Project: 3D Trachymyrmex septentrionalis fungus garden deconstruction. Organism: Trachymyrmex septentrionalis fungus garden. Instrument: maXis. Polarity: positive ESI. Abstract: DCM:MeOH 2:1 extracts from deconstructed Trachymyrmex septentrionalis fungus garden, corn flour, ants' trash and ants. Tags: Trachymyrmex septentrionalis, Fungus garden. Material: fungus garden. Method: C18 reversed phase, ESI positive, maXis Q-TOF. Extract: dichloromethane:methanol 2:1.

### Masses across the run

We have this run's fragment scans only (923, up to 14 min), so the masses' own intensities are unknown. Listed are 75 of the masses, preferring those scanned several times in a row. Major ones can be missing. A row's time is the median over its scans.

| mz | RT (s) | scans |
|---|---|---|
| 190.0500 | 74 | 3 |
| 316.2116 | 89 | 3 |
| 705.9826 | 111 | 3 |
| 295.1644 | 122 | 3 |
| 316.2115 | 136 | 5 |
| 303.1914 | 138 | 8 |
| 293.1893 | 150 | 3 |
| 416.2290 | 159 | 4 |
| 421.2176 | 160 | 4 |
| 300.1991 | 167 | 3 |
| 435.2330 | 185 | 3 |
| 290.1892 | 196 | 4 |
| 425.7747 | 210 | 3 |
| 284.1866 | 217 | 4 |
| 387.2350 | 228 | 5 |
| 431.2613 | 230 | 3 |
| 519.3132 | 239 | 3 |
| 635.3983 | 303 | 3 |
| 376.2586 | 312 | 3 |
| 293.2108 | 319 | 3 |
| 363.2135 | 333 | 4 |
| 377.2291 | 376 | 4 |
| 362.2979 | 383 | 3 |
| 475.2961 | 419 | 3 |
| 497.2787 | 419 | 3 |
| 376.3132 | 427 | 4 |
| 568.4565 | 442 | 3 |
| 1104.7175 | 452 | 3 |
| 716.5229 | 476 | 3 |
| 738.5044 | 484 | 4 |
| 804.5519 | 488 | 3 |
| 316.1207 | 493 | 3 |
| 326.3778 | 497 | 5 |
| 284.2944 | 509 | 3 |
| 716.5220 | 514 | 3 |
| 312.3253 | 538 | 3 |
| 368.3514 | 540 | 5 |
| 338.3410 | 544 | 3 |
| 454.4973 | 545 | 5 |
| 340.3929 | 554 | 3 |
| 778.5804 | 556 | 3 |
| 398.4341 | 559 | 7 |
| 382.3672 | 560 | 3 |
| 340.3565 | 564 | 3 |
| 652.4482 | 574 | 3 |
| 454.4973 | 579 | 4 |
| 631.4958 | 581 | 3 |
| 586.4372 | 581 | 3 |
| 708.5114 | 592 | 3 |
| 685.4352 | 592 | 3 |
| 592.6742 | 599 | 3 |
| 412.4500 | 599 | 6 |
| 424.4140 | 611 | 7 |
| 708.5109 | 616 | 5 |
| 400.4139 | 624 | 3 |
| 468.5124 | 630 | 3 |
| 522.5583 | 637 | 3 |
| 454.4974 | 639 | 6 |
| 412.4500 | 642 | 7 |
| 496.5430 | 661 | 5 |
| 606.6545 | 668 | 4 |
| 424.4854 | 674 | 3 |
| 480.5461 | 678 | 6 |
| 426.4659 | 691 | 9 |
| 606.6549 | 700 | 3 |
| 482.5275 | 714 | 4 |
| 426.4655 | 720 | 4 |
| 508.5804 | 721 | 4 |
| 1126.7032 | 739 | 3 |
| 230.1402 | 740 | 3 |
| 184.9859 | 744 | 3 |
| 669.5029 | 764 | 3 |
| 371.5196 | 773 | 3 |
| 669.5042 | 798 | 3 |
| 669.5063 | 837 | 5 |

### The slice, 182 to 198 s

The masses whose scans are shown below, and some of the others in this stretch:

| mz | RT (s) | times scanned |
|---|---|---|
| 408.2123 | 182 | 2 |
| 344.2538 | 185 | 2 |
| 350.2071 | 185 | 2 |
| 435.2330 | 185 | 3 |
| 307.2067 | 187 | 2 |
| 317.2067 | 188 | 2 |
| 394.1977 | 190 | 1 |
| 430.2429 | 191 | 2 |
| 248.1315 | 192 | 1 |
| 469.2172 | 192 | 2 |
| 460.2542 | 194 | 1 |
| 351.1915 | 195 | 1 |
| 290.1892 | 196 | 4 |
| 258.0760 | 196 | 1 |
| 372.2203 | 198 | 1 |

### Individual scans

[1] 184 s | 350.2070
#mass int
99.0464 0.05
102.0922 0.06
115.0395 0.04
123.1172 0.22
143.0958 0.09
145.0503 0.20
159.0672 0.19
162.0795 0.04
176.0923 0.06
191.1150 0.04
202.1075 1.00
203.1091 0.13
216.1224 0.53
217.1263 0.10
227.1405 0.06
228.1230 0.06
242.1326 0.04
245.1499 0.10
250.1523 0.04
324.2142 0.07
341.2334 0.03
Fragments with one fitting formula: 123.1172 C9H15+, 102.0922 C5H12NO+. Candidate ion formulas, none certain: C18H28N3O4+ 0.25.

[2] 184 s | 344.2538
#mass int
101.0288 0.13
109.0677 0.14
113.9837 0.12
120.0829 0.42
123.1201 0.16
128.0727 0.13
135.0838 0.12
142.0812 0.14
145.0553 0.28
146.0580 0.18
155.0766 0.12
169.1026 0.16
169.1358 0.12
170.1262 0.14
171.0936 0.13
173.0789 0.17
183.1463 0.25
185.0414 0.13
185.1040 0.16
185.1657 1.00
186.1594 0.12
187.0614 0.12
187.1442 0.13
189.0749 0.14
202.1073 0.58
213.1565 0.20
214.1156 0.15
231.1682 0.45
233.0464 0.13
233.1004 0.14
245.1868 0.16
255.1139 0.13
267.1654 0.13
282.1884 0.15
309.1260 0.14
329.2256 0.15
Best ion formula, uncertain: C17H34N3O4+. This scan alone may not settle the call. Much of the strong signal is not assigned to this ion.

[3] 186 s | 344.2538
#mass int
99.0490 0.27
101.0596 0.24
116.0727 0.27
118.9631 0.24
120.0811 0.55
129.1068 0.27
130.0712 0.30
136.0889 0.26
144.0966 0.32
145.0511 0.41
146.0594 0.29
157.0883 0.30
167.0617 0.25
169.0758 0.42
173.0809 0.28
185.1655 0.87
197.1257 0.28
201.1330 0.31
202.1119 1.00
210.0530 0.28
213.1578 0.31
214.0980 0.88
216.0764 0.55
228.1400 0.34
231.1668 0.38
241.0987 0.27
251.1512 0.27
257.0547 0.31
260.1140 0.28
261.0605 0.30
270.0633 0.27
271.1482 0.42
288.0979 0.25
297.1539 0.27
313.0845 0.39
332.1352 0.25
Best ion formula, uncertain: C17H34N3O4+. This scan alone may not settle the call. Much of the strong signal is not assigned to this ion.

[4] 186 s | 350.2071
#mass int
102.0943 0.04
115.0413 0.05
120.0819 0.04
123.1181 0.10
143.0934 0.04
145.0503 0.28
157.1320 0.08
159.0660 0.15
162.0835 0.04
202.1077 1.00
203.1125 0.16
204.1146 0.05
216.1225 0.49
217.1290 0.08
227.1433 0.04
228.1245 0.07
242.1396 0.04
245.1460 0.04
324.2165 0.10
Fragments with one fitting formula: 123.1181 C9H15+. Candidate ion formulas, none certain: C18H28N3O4+ 0.40.

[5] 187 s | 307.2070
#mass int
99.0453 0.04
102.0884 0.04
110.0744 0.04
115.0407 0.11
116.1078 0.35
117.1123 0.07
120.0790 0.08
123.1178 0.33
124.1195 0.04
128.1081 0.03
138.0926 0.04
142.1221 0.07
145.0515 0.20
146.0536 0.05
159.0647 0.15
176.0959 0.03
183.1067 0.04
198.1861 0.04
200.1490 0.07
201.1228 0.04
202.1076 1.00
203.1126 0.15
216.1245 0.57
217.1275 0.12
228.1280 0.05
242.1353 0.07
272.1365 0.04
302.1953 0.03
Fragments with one fitting formula: 123.1178 C9H15+, 116.1078 C6H14NO+.

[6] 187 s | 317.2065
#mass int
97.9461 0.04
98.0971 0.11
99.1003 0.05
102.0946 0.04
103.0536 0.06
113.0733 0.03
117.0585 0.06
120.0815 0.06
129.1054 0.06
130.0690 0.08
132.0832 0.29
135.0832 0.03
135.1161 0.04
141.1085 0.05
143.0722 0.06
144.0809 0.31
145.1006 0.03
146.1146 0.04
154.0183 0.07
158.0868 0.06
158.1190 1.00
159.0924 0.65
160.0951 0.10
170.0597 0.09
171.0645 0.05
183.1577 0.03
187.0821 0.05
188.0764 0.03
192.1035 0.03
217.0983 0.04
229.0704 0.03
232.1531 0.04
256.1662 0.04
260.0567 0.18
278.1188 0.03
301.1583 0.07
Ion C15H29N2O5+, likely [M+H]+ of C15H28N2O5; structure open. Class: Carboxylic acids and derivatives.
Peak formulas, by exact mass: 98.0971 = C6H12N+; 103.0536 = C8H7+; 120.0815 = C8H10N+; 144.0809 = C10H10N+; 158.1190 = C8H16NO2+; 159.0924 = C10H11N2+; 170.0597 = C11H8NO+

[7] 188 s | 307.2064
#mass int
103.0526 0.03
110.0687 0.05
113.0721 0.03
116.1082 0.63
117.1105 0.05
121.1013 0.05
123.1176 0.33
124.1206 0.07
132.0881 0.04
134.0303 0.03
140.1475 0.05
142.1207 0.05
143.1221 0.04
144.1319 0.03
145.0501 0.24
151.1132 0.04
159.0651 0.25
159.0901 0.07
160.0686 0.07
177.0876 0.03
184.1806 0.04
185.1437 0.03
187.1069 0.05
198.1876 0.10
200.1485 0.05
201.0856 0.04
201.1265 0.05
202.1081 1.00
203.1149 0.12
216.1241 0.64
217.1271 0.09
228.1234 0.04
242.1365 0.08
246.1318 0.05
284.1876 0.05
Fragments with one fitting formula: 123.1176 C9H15+, 116.1082 C6H14NO+.

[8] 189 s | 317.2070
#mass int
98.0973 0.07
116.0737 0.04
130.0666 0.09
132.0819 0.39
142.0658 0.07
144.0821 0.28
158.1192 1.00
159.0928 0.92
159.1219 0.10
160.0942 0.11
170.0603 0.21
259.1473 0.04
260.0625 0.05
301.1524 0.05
Ion C15H29N2O5+, likely [M+H]+ of C15H28N2O5; structure open. Class: Carboxylic acids and derivatives.
Peak formulas, by exact mass: 98.0973 = C6H12N+; 130.0666 = C9H8N+; 132.0819 = C9H10N+; 142.0658 = C10H8N+; 144.0821 = C10H10N+; 159.0928 = C10H11N2+; 170.0603 = C11H8NO+

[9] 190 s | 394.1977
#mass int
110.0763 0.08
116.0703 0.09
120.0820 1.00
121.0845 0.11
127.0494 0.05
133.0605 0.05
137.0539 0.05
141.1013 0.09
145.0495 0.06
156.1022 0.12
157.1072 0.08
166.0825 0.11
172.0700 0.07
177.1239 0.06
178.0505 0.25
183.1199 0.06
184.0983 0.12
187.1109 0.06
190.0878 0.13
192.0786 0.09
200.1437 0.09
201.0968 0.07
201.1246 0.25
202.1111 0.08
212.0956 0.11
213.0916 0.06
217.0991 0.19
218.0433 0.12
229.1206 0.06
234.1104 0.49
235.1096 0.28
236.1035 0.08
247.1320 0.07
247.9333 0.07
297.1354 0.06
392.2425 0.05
Best ion formula, uncertain: C19H28N3O6+.
Peak formulas, by exact mass: 116.0703 = C5H10NO2+; 120.0820 = C8H10N+; 133.0605 = C4H9N2O3+; 145.0495 = C6H9O4+; 156.1022 = C8H14NO2+; 166.0825 = C4H12N3O4+; 177.1239 = C7H17N2O3+; 178.0505 = C9H8NO3+; 184.0983 = C9H14NO3+; 190.0878 = C11H12NO2+; 200.1437 = C14H18N+; 201.1246 = C9H17N2O3+; 212.0956 = C13H12N2O+•; 213.0916 = C14H13O2+; 217.0991 = C12H13N2O2+; 229.1206 = C10H17N2O4+; 235.1096 = C12H15N2O3+; 236.1035 = C11H14N3O3+; 297.1354 = C15H21O6+
Possible structures for C19H27N3O6 [M+H]+ (probability): Asp-Leu-Phe, CC(C)CC(NC(=O)C(N)CC(=O)O)C(=O)NC(Cc1ccccc1)C(=O)O (14%); Leu-Asp-Phe, CC(C)CC(N)C(=O)NC(CC(=O)O)C(=O)NC(Cc1ccccc1)C(=O)O (12%); Asp-Phe-Leu, CC(C)CC(NC(=O)C(Cc1ccccc1)NC(=O)C(N)CC(=O)O)C(=O)O (5%); Phe-Asp-Leu, CC(C)CC(NC(=O)C(CC(=O)O)NC(=O)C(N)Cc1ccccc1)C(=O)O (5%); other (64%)

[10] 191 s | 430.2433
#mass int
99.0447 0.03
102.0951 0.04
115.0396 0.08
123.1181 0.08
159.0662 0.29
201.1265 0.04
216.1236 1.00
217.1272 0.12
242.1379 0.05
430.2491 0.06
Likely COC(=O)CCC(=O)OCCN1C(C)(C)CC(OC(=O)CCC(=O)OC)CC1(C)C (C21H35NO8, [M+H]+). Class: Carboxylic acids and derivatives.
Peak formulas, by exact mass: 115.0396 = C5H7O3+ (piece *C(=O)CCC(=O)OC); 123.1181 = C9H15+; 159.0662 = C7H11O4+ (piece *CCOC(=O)CCC(=O)OC); 216.1236 = C10H18NO4+; 242.1379 = C12H20NO4+; 430.2491 = C21H36NO8+ precursor
Possible structures for C21H35NO8 [M+H]+ (probability): COC(=O)CCC(=O)OCCN1C(C)(C)CC(OC(=O)CCC(=O)OC)CC1(C)C (77%); other (23%)

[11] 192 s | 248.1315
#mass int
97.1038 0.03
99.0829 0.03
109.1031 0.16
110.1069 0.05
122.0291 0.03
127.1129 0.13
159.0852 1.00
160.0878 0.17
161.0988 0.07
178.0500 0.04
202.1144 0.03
Best ion formula, uncertain: C11H22NO3S+. This scan alone may not settle the call.
Peak formulas, by exact mass: 127.1129 = C8H15O+; 159.0852 = C8H15OS+

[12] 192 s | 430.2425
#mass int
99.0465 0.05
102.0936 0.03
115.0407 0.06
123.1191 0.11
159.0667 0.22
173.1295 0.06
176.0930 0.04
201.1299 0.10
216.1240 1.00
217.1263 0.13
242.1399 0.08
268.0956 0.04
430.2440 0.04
Tentatively COC(=O)CCC(=O)OCCN1C(C)(C)CC(OC(=O)CCC(=O)OC)CC1(C)C (C21H35NO8, [M+H]+). This scan alone may not settle the call.
Peak formulas, by exact mass: 159.0667 = C7H11O4+; 216.1240 = C10H18NO4+; 242.1399 = C12H20NO4+; 430.2440 = C21H36NO8+ precursor
Possible structures for C21H35NO8 [M+H]+ (probability): COC(=O)CCC(=O)OCCN1C(C)(C)CC(OC(=O)CCC(=O)OC)CC1(C)C (62%); other (38%)

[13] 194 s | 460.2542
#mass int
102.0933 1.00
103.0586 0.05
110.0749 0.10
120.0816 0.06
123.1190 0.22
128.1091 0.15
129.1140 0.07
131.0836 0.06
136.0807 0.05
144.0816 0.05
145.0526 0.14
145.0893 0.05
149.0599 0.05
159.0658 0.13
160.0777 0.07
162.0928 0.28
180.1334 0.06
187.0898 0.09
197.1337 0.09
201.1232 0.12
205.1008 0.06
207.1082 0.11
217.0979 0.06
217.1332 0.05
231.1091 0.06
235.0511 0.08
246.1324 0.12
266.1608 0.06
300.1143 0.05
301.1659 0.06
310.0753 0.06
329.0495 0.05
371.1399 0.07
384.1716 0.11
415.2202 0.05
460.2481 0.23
Fragments with one fitting formula: 144.0816 C10H10N+, 120.0816 C8H10N+.

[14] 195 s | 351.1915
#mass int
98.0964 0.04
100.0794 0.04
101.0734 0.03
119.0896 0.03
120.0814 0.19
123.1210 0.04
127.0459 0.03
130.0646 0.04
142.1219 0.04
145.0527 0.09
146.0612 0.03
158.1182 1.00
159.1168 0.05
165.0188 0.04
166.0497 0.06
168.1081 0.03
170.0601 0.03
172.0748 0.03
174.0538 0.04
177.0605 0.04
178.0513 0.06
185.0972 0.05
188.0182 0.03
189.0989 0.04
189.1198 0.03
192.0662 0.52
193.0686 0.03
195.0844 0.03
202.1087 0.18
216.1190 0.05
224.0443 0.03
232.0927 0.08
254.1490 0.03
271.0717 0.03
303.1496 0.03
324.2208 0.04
Ion C18H27N2O5+, likely [M+H]+ of C18H26N2O5; structure open.
Peak formulas, by exact mass: 98.0964 = C6H12N+; 120.0814 = C8H10N+; 130.0646 = C9H8N+; 158.1182 = C8H16NO2+; 159.1168 = C12H15+; 166.0497 = C8H8NO3+; 178.0513 = C9H8NO3+; 185.0972 = C13H13O+; 192.0662 = C10H10NO3+; 202.1087 = C9H16NO4+

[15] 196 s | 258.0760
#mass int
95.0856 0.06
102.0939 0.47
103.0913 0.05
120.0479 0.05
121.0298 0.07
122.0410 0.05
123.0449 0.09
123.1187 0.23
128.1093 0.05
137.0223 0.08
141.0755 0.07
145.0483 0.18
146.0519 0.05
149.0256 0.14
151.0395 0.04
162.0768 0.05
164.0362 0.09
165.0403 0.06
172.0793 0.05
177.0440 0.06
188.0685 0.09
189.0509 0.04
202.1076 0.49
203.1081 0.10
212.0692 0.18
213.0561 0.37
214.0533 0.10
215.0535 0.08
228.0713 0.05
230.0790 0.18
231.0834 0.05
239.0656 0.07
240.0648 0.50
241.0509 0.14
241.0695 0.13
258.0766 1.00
Best ion formula, uncertain: C14H12NO4+. This scan alone may not settle the call.

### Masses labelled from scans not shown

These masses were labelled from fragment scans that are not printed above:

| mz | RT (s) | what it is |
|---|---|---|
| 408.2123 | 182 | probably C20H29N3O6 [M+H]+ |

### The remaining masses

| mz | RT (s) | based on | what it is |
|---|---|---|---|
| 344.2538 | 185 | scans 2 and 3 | tentatively C17H34N3O4+ (the spectrum may be mixed) |
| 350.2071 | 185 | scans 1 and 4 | no label |
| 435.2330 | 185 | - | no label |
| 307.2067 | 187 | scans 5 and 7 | no label |
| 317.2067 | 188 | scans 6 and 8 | probably C15H28N2O5 [M+H]+ |
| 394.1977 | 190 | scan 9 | tentatively C19H28N3O6+ |
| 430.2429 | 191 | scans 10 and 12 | likely COC(=O)CCC(=O)OCCN1C(C)(C)CC(OC(=O)CCC(=O)OC)CC1(C)C, C21H35NO8 [M+H]+, usually a lab contaminant |
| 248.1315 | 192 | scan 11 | tentatively C11H22NO3S+ |
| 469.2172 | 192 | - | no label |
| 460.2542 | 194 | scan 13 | no label |
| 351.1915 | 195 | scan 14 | probably C18H26N2O5 [M+H]+ |
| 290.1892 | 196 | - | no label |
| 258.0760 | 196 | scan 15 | tentatively C14H12NO4+ |
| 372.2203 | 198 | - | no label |